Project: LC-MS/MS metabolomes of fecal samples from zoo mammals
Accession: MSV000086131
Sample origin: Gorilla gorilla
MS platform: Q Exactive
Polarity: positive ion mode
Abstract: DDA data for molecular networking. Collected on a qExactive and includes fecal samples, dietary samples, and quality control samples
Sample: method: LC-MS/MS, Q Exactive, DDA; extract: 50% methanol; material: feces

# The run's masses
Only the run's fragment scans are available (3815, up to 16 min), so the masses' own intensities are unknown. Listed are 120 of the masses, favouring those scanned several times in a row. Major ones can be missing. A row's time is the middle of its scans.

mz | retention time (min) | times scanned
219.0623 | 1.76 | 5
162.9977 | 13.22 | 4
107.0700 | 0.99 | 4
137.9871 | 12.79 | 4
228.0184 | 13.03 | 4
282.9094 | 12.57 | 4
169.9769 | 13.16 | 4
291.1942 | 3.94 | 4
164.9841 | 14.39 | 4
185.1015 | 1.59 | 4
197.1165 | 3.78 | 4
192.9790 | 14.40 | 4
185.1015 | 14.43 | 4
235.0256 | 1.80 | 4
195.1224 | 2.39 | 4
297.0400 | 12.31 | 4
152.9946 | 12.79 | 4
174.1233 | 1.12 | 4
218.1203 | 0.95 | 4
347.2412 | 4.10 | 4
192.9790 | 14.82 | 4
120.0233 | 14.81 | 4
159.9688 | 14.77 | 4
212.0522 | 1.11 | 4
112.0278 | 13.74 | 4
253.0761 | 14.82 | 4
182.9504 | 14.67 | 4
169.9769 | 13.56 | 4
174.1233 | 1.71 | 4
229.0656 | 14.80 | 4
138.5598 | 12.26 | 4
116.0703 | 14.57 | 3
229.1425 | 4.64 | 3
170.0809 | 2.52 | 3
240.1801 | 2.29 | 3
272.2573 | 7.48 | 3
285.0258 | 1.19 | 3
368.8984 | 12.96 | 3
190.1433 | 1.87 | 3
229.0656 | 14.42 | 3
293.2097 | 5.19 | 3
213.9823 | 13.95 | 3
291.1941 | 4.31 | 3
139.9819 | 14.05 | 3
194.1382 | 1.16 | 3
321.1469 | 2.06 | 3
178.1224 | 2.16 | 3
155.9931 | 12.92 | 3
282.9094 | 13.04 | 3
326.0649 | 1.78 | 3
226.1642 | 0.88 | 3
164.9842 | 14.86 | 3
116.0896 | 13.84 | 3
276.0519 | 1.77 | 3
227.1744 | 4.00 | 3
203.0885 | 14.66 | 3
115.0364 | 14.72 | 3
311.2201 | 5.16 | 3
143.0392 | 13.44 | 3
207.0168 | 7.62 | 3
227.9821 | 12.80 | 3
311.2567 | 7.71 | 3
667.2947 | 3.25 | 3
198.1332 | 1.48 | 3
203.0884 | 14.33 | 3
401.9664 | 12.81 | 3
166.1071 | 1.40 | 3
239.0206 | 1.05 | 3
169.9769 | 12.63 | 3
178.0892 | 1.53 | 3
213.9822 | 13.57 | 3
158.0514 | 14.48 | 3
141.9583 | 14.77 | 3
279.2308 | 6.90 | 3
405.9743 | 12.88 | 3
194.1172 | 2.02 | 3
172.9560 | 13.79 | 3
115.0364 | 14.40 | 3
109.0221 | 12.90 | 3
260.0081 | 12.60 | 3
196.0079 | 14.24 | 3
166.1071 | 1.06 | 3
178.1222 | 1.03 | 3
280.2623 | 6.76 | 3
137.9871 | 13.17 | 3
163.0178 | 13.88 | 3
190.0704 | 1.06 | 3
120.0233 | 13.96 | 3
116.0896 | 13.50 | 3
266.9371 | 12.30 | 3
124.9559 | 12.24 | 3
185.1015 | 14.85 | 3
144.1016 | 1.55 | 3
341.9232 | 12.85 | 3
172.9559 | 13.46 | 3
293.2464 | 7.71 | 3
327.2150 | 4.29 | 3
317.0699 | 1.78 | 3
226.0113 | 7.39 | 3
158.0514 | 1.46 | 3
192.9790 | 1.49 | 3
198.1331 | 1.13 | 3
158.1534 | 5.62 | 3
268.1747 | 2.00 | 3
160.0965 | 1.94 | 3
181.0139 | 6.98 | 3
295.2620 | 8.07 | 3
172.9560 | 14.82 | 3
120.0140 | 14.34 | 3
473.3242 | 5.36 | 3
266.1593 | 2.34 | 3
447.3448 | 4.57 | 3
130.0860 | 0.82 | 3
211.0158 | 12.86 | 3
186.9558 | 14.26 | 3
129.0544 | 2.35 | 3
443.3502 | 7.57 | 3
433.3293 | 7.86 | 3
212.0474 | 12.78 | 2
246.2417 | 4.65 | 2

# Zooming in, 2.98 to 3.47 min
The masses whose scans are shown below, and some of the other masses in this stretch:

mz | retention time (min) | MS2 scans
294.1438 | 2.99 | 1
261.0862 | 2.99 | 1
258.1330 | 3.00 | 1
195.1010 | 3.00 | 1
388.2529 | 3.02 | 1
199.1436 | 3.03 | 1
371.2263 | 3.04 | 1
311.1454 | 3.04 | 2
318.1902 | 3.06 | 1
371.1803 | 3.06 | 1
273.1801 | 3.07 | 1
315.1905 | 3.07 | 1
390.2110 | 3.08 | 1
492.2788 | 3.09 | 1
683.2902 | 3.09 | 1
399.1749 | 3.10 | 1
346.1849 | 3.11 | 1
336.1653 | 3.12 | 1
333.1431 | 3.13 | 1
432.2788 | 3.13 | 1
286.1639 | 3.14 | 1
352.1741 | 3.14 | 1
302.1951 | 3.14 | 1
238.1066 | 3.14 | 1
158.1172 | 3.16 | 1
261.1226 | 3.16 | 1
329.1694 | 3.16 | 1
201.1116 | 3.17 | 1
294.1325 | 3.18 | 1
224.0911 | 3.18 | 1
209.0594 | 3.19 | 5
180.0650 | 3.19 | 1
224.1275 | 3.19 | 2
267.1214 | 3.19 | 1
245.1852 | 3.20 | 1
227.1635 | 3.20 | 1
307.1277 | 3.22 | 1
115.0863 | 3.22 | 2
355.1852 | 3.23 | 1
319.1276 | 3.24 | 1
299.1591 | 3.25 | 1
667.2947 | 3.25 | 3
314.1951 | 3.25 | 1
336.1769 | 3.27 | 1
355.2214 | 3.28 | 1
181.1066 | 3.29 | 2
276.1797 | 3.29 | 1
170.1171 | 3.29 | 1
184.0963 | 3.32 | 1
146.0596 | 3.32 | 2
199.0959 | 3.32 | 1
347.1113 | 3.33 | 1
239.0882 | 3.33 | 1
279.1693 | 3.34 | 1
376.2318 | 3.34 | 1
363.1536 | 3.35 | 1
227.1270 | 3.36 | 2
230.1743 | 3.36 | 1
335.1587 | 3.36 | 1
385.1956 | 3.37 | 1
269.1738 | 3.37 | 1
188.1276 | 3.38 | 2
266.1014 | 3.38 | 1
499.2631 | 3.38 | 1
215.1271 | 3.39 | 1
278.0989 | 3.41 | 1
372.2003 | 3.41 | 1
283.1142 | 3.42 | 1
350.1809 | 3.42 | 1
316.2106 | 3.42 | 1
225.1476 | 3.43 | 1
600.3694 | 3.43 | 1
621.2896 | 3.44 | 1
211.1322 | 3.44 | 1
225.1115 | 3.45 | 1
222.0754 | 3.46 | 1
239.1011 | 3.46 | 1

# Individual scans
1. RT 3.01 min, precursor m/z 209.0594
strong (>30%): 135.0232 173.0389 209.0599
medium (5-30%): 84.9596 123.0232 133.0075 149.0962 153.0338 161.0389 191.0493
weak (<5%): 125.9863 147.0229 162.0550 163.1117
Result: Probably not a sample metabolite as such: calcium adduct ion, CaC8H13N2O2+. This scan alone may not settle the call.

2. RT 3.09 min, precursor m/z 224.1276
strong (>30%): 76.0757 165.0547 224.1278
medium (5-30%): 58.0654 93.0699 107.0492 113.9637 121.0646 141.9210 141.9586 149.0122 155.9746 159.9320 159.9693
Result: Composition C12H18NO3+; not identified further.
Peaks: 224.1278 C12H18NO3+ precursor | 165.0547 C9H9O3+ | 121.0646 C8H9O+ | 107.0492 C7H7O+ | 93.0699 C7H9+ | 76.0757 C3H10NO+ | 58.0654 C3H8N+

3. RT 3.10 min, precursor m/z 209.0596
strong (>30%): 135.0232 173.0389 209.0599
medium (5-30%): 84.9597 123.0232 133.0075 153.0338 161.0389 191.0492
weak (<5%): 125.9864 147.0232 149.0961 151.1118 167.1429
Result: Probably not a sample metabolite as such: calcium adduct ion, CaC8H13N2O2+. This scan alone may not settle the call.

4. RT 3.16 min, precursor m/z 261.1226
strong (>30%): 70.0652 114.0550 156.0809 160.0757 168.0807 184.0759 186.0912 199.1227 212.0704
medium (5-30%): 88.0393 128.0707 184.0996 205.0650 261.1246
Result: Precursor ion composition C14H17N2O3+; no structure assigned.
Peaks: 261.1246 C14H17N2O3+ precursor | 212.0704 C13H10NO2+ | 199.1227 C13H15N2+ | 186.0912 C12H12NO+ | 184.0996 C12H12N2+• | 184.0759 C12H10NO+ | 168.0807 C12H10N+ | 160.0757 C10H10NO+ | 156.0809 C11H10N+ | 128.0707 C6H10NO2+ | 114.0550 C5H8NO2+ | 88.0393 C3H6NO2+ | 70.0652 C4H8N+

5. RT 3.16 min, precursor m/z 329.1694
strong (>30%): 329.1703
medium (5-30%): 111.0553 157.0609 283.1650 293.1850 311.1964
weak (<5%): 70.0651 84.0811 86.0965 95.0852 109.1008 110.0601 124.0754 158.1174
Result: Tentative composition C15H25N2O6+.
Peaks: 329.1703 C15H25N2O6+ precursor | 283.1650 C14H23N2O4+ | 158.1174 C8H16NO2+ | 157.0609 C6H9N2O3+ | 124.0754 C7H10NO+ | 111.0553 C5H7N2O+ | 110.0601 C6H8NO+ | 109.1008 C8H13+ | 95.0852 C7H11+ | 86.0965 C5H12N+ | 84.0811 C5H10N+

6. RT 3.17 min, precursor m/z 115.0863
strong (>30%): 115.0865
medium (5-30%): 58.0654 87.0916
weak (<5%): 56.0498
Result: [M+H]+ of C5H10N2O; best candidate, uncertain: 1,3-Dimethyl-2-imidazolidinone, CN1CCN(C)C1=O.
Chance of each structure for C5H10N2O [M+H]+: 1,3-Dimethyl-2-imidazolidinone, CN1CCN(C)C1=O 0.68 | 1-methylpiperazin-2-one, CN1CCNCC1=O 0.07 | none of these 0.25
Peaks: 115.0865 C5H11N2O+ precursor | 87.0916 C4H11N2+ | 58.0654 C3H8N+ | 56.0498 C3H6N+

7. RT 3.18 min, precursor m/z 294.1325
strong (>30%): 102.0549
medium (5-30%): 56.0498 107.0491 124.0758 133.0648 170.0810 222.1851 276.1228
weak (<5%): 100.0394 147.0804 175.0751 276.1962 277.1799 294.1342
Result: Likely formula C15H19NO5 ([M+H]+, ion C15H20NO5+).
Peaks: 294.1342 C15H20NO5+ precursor | 276.1228 C15H18NO4+ | 170.0810 C8H12NO3+ | 147.0804 C10H11O+ | 133.0648 C9H9O+ | 124.0758 C7H10NO+ | 107.0491 C7H7O+ | 102.0549 C4H8NO2+ | 100.0394 C4H6NO2+ | 56.0498 C3H6N+

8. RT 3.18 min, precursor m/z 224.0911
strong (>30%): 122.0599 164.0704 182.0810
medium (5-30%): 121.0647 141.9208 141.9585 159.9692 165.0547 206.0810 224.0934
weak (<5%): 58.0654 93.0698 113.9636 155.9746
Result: Likely formula C11H13NO4 ([M+H]+, ion C11H14NO4+).
Chance of each structure for C11H13NO4 [M+H]+: 3-(3-acetamido-4-hydroxyphenyl)propanoic acid, CC(=O)Nc1cc(CCC(=O)O)ccc1O 0.26 | none of these 0.74
Peaks: 224.0934 C11H14NO4+ precursor | 206.0810 C11H12NO3+ | 182.0810 C9H12NO3+ | 165.0547 C9H9O3+ | 164.0704 C9H10NO2+ | 122.0599 C7H8NO+ | 121.0647 C8H9O+ | 93.0698 C7H9+

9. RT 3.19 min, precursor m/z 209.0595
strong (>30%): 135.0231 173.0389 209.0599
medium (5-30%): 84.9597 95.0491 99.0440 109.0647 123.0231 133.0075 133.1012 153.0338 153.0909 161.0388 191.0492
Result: Probably not a sample metabolite as such: calcium adduct ion, CaC8H13N2O2+. This scan alone may not settle the call.

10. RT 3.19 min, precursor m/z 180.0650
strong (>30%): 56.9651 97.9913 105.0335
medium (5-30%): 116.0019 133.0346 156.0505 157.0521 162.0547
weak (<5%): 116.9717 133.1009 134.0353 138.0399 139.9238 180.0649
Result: Composition C9H10NO3+; not identified further. Much of the strong signal is not assigned to this ion.

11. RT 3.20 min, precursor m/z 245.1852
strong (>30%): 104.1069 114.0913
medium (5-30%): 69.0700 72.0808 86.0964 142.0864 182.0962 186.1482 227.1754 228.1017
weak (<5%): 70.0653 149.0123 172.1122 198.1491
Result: Likely formula C12H24N2O3 ([M+H]+, ion C12H25N2O3+).
Peaks: 227.1754 C12H23N2O2+ | 198.1491 C11H20NO2+ | 186.1482 C10H20NO2+ | 142.0864 C7H12NO2+ | 114.0913 C6H12NO+ | 104.1069 C5H14NO+ | 86.0964 C5H12N+ | 72.0808 C4H10N+ | 70.0653 C4H8N+ | 69.0700 C5H9+

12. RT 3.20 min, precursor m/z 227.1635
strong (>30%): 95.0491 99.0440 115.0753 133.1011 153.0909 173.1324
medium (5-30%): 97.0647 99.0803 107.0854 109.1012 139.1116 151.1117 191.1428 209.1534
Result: Likely formula C13H22O3 ([M+H]+, ion C13H23O3+).
Peaks: 209.1534 C13H21O2+ | 191.1428 C13H19O+ | 173.1324 C13H17+ | 153.0909 C9H13O2+ | 151.1117 C10H15O+ | 139.1116 C9H15O+ | 133.1011 C10H13+ | 115.0753 C6H11O2+ | 109.1012 C8H13+ | 107.0854 C8H11+ | 99.0803 C6H11O+ | 99.0440 C5H7O2+ | 97.0647 C6H9O+ | 95.0491 C6H7O+

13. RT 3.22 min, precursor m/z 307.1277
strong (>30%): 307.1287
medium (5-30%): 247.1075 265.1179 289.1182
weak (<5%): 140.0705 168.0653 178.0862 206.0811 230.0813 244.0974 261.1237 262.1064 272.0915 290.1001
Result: Likely formula C15H18N2O5 ([M+H]+, ion C15H19N2O5+).
Peaks: 307.1287 C15H19N2O5+ precursor | 289.1182 C15H17N2O4+ | 272.0915 C15H14NO4+ | 265.1179 C13H17N2O4+ | 262.1064 C14H16NO4+ | 261.1237 C14H17N2O3+ | 247.1075 C13H15N2O3+ | 244.0974 C14H14NO3+ | 230.0813 C13H12NO3+ | 206.0811 C11H12NO3+ | 178.0862 C10H12NO2+ | 168.0653 C8H10NO3+ | 140.0705 C7H10NO2+

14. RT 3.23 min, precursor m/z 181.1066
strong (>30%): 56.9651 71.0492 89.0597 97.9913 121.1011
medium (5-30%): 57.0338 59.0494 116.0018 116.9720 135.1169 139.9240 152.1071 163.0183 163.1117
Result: Likely formula C7H16O5 ([M+H]+, ion C7H17O5+). Much of the strong signal is not assigned to this ion.

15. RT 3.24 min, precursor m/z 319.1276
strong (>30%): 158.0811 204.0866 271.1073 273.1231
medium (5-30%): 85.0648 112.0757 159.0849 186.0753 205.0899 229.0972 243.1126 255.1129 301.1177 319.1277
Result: Tentative composition C16H19N2O5+. This ion alone may not settle the call.
Peaks: 319.1277 C16H19N2O5+ precursor | 301.1177 C16H17N2O4+ | 273.1231 C15H17N2O3+ | 271.1073 C15H15N2O3+ | 255.1129 C15H15N2O2+ | 243.1126 C14H15N2O2+ | 229.0972 C13H13N2O2+ | 204.0866 C8H14NO5+ | 186.0753 C8H12NO4+ | 158.0811 C7H12NO3+ | 112.0757 C6H10NO+ | 85.0648 C5H9O+

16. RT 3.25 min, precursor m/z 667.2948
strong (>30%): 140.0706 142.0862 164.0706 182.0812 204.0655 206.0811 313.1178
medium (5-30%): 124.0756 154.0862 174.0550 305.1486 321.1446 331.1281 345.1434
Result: Likely formula C34H42N4O10 ([M+H]+, ion C34H43N4O10+). This scan alone may not settle the call.
Peaks: 345.1434 C18H21N2O5+ | 331.1281 C17H19N2O5+ | 321.1446 C16H21N2O5+ | 313.1178 C17H17N2O4+ | 305.1486 C16H21N2O4+ | 206.0811 C11H12NO3+ | 204.0655 C11H10NO3+ | 182.0812 C9H12NO3+ | 174.0550 C10H8NO2+ | 164.0706 C9H10NO2+ | 154.0862 C8H12NO2+ | 142.0862 C7H12NO2+ | 140.0706 C7H10NO2+ | 124.0756 C7H10NO+

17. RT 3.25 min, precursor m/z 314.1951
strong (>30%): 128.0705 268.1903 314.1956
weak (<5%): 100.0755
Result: Likely formula C16H27NO5 ([M+H]+, ion C16H28NO5+).
Peaks: 314.1956 C16H28NO5+ precursor | 268.1903 C15H26NO3+ | 128.0705 C6H10NO2+

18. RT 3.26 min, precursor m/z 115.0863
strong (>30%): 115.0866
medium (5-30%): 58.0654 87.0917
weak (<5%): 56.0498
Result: [M+H]+ of C5H10N2O; best candidate, uncertain: 1,3-Dimethyl-2-imidazolidinone, CN1CCN(C)C1=O.
Chance of each structure for C5H10N2O [M+H]+: 1,3-Dimethyl-2-imidazolidinone, CN1CCN(C)C1=O 0.68 | 1-methylpiperazin-2-one, CN1CCNCC1=O 0.07 | none of these 0.25
Peaks: 115.0866 C5H11N2O+ precursor | 87.0917 C4H11N2+ | 58.0654 C3H8N+ | 56.0498 C3H6N+

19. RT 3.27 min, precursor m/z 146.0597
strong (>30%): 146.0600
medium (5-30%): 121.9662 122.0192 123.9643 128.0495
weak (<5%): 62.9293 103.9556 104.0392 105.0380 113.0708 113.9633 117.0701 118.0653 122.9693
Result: Tentative composition C9H8NO+. Possibly formed in the source.

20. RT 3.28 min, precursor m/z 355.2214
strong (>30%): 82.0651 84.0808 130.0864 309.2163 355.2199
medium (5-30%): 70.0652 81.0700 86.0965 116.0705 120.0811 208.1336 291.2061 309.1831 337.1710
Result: Tentative composition C18H31N2O5+. This ion alone may not settle the call.
Peaks: 355.2199 C18H31N2O5+ precursor | 309.2163 C17H29N2O3+ | 291.2061 C17H27N2O2+ | 208.1336 C12H18NO2+ | 130.0864 C6H12NO2+ | 120.0811 C8H10N+ | 116.0705 C5H10NO2+ | 86.0965 C5H12N+ | 84.0808 C5H10N+ | 82.0651 C5H8N+ | 81.0700 C6H9+ | 70.0652 C4H8N+

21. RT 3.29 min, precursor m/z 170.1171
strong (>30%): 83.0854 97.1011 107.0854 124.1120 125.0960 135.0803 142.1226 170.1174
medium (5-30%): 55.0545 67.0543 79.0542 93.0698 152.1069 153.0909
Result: Composition C9H16NO2+; not identified further.
Peaks: 170.1174 C9H16NO2+ precursor | 153.0909 C9H13O2+ | 152.1069 C9H14NO+ | 142.1226 C8H16NO+ | 135.0803 C9H11O+ | 125.0960 C8H13O+ | 124.1120 C8H14N+ | 107.0854 C8H11+ | 97.1011 C7H13+ | 93.0698 C7H9+ | 83.0854 C6H11+ | 79.0542 C6H7+ | 67.0543 C5H7+ | 55.0545 C4H7+

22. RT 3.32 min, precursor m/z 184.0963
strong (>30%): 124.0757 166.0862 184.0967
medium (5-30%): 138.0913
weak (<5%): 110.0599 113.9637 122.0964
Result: Likely formula C9H13NO3 ([M+H]+, ion C9H14NO3+).
Chance of each structure for C9H13NO3 [M+H]+: CC1(C)OC(=O)C2C(=O)NCCC21 0.07 | O=C(O)CC12CCCN1C(=O)CC2 (in silico) 0.04 | none of these 0.89
Peaks: 184.0967 C9H14NO3+ precursor | 166.0862 C9H12NO2+ | 138.0913 C8H12NO+ | 124.0757 C7H10NO+ | 110.0599 C6H8NO+

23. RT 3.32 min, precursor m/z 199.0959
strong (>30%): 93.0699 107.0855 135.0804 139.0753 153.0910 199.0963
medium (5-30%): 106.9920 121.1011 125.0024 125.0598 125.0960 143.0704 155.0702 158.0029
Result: Likely formula C10H14O4 ([M+H]+, ion C10H15O4+).
Peaks: 199.0963 C10H15O4+ precursor | 155.0702 C8H11O3+ | 153.0910 C9H13O2+ | 143.0704 C7H11O3+ | 139.0753 C8H11O2+ | 135.0804 C9H11O+ | 125.0960 C8H13O+ | 125.0598 C7H9O2+ | 121.1011 C9H13+ | 107.0855 C8H11+ | 93.0699 C7H9+

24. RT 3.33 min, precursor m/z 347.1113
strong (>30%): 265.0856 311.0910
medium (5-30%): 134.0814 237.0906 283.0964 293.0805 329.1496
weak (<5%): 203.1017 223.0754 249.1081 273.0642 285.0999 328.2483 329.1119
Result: Likely formula C18H18O7 ([M+H]+, ion C18H19O7+).
Chance of each structure for C18H18O7 [M+H]+: Icacenone, O=C1CC2C(CC3OC(=O)C4C3C23COC4(O)C(O)C3)c2occc21 0.10 | O=C1OCC(C(O)c2ccc(O)c(O)c2)C1Cc1ccc(O)c(O)c1 0.06 | O=C(O)CCCC1=C(CCCC(=O)O)C(=O)c2c(O)cccc2C1=O 0.03 | none of these 0.81
Peaks: 311.0910 C18H15O5+ | 293.0805 C18H13O4+ | 283.0964 C17H15O4+ | 265.0856 C17H13O3+ | 237.0906 C16H13O2+ | 223.0754 C15H11O2+

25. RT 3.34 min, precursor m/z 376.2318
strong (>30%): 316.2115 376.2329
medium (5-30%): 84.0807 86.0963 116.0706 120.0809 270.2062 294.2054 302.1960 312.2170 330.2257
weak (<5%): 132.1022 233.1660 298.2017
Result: Likely formula C18H33NO7 ([M+H]+, ion C18H34NO7+). Class: Carboxylic acids and derivatives.
Peaks: 376.2329 C18H34NO7+ precursor | 316.2115 C16H30NO5+ | 312.2170 C17H30NO4+ | 302.1960 C15H28NO5+ | 294.2054 C17H28NO3+ | 270.2062 C15H28NO3+ | 120.0809 C8H10N+ | 116.0706 C5H10NO2+ | 86.0963 C5H12N+ | 84.0807 C5H10N+

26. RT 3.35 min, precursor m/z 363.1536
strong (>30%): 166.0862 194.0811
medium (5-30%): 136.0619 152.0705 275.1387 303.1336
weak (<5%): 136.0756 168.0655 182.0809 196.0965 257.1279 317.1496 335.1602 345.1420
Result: Tentative composition C18H23N2O6+.
Peaks: 303.1336 C16H19N2O4+ | 275.1387 C15H19N2O3+ | 194.0811 C10H12NO3+ | 166.0862 C9H12NO2+ | 152.0705 C8H10NO2+

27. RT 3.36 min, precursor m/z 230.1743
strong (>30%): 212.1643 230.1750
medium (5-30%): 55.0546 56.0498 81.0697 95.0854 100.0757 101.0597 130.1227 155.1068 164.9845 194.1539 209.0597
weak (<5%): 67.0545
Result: Composition C12H24NO3+; not identified further.
Peaks: 230.1750 C12H24NO3+ precursor | 212.1643 C12H22NO2+ | 194.1539 C12H20NO+ | 155.1068 C9H15O2+ | 130.1227 C7H16NO+ | 101.0597 C5H9O2+ | 100.0757 C5H10NO+ | 95.0854 C7H11+ | 81.0697 C6H9+ | 67.0545 C5H7+ | 56.0498 C3H6N+ | 55.0546 C4H7+

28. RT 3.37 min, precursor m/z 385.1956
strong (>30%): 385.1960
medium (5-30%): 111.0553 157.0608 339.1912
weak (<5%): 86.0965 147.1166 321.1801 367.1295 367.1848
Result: Composition C18H29N2O7+; not identified further.
Peaks: 385.1960 C18H29N2O7+ precursor | 367.1848 C18H27N2O6+ | 339.1912 C17H27N2O5+ | 321.1801 C17H25N2O4+ | 157.0608 C6H9N2O3+ | 111.0553 C5H7N2O+ | 86.0965 C5H12N+

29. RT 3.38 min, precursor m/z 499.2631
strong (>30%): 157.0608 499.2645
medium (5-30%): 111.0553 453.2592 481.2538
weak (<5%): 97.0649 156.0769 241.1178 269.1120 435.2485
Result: Precursor ion composition C24H39N2O9+; no structure assigned.
Peaks: 499.2645 C24H39N2O9+ precursor | 481.2538 C24H37N2O8+ | 453.2592 C23H37N2O7+ | 435.2485 C23H35N2O6+ | 269.1120 C12H17N2O5+ | 157.0608 C6H9N2O3+ | 111.0553 C5H7N2O+

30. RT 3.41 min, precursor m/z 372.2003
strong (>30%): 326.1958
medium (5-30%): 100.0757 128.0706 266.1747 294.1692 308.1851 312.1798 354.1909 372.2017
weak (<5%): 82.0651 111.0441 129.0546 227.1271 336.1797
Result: Likely formula C18H29NO7 ([M+H]+, ion C18H30NO7+).
Peaks: 372.2017 C18H30NO7+ precursor | 354.1909 C18H28NO6+ | 326.1958 C17H28NO5+ | 312.1798 C16H26NO5+ | 308.1851 C17H26NO4+ | 294.1692 C16H24NO4+ | 266.1747 C15H24NO3+ | 227.1271 C12H19O4+ | 129.0546 C6H9O3+ | 128.0706 C6H10NO2+ | 111.0441 C6H7O2+ | 100.0757 C5H10NO+ | 82.0651 C5H8N+

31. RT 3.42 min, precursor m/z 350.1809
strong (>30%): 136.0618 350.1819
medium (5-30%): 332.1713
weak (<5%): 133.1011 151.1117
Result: Likely formula C16H23N5O4 ([M+H]+, ion C16H24N5O4+).
Peaks: 350.1819 C16H24N5O4+ precursor | 332.1713 C16H22N5O3+ | 136.0618 C5H6N5+

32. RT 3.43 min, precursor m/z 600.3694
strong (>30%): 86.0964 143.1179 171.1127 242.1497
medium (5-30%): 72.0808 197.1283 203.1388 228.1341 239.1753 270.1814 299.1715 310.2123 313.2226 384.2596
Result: Likely formula C27H49N7O8 ([M+H]+, ion C27H50N7O8+).
Peaks: 313.2226 C15H29N4O3+ | 310.2123 C16H28N3O3+ | 299.1715 C13H23N4O4+ | 270.1814 C13H24N3O3+ | 242.1497 C11H20N3O3+ | 239.1753 C13H23N2O2+ | 228.1341 C10H18N3O3+ | 203.1388 C9H19N2O3+ | 197.1283 C10H17N2O2+ | 171.1127 C8H15N2O2+ | 143.1179 C7H15N2O+ | 86.0964 C5H12N+ | 72.0808 C4H10N+

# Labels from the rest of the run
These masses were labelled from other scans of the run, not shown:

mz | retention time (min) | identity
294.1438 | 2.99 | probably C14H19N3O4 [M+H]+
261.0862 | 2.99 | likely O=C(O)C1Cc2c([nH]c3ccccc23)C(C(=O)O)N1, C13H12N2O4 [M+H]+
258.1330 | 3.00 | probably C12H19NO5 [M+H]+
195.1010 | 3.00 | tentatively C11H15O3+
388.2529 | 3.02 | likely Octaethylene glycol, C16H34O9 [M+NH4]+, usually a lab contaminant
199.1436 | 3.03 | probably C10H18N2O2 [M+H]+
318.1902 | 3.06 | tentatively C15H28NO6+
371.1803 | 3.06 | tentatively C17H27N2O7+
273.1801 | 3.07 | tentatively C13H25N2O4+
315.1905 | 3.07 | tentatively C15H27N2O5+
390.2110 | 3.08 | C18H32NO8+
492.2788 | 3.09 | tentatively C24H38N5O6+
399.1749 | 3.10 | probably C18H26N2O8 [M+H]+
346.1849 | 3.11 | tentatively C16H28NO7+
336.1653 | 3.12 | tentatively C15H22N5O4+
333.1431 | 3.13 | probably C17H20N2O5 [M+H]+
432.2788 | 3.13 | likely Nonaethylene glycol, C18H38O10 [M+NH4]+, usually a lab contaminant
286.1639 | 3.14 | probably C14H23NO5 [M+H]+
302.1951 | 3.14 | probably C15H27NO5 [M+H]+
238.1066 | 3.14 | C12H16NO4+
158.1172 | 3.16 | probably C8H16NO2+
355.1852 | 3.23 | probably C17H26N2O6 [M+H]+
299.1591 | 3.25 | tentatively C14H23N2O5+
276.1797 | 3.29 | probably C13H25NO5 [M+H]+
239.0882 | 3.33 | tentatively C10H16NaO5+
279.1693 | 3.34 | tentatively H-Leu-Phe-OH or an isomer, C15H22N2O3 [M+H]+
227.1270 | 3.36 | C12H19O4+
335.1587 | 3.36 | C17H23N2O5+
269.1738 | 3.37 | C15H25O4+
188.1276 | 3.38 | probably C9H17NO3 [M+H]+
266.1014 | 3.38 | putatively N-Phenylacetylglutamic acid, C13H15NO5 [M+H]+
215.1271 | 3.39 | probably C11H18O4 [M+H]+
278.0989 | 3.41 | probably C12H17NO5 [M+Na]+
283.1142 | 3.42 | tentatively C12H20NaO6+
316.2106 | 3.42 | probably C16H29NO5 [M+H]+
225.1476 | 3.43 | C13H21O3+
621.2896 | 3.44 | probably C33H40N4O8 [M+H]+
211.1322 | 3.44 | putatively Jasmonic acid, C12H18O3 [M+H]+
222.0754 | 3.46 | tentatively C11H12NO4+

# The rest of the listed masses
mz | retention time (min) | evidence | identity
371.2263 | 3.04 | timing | probably [M+H]+ of the molecule that gives 388.2529 (likely Octaethylene glycol), usually a lab contaminant
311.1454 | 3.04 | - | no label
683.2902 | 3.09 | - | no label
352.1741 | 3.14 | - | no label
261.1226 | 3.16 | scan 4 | C14H17N2O3+
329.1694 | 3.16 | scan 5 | tentatively C15H25N2O6+
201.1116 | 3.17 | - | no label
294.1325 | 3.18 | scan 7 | probably C15H19NO5 [M+H]+
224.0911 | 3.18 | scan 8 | probably C11H13NO4 [M+H]+
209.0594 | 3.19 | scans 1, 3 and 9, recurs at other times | probably a calcium adduct ion (perhaps background, or a peak's tail)
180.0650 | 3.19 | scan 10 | probably C9H10NO3+ (the spectrum may be mixed)
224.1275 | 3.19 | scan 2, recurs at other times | C12H18NO3+ (perhaps background, or a peak's tail)
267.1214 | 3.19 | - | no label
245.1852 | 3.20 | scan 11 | probably C12H24N2O3 [M+H]+
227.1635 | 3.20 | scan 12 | probably C13H22O3 [M+H]+
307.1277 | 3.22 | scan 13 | probably C15H18N2O5 [M+H]+
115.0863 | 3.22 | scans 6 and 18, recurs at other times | tentatively 1,3-Dimethyl-2-imidazolidinone, C5H10N2O [M+H]+ (perhaps background, or a peak's tail)
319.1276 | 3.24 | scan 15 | tentatively C16H19N2O5+
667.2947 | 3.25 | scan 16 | probably C34H42N4O10 [M+H]+
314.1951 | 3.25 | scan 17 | probably C16H27NO5 [M+H]+
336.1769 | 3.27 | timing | probably [M+Na]+ of the molecule that gives 314.1951 (C16H27NO5)
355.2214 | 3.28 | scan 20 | tentatively C18H31N2O5+
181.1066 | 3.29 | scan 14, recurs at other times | probably C7H16O5 [M+H]+ (the spectrum may be mixed) (perhaps background, or a peak's tail)
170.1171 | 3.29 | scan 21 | C9H16NO2+
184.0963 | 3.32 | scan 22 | probably C9H13NO3 [M+H]+
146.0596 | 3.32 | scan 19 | tentatively C9H8NO+
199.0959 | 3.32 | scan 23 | probably C10H14O4 [M+H]+
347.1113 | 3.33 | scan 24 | probably C18H18O7 [M+H]+
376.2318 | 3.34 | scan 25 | probably C18H33NO7 [M+H]+
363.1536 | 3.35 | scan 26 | tentatively C18H23N2O6+
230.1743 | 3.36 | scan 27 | C12H24NO3+
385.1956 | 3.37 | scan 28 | C18H29N2O7+
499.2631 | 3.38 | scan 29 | C24H39N2O9+
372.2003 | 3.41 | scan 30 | probably C18H29NO7 [M+H]+
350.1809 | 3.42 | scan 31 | probably C16H23N5O4 [M+H]+
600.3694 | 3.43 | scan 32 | probably C27H49N7O8 [M+H]+
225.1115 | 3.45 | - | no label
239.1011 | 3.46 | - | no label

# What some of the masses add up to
- At 3.02 min, 2 masses probably come from one molecule, likely Octaethylene glycol (C16H34O9), usually a lab contaminant: 388.2529 [M+NH4]+ and 371.2263 [M+H]+.
- At 3.25 min, 2 masses probably come from one molecule, C16H27NO5: 314.1951 [M+H]+ and 336.1769 [M+Na]+.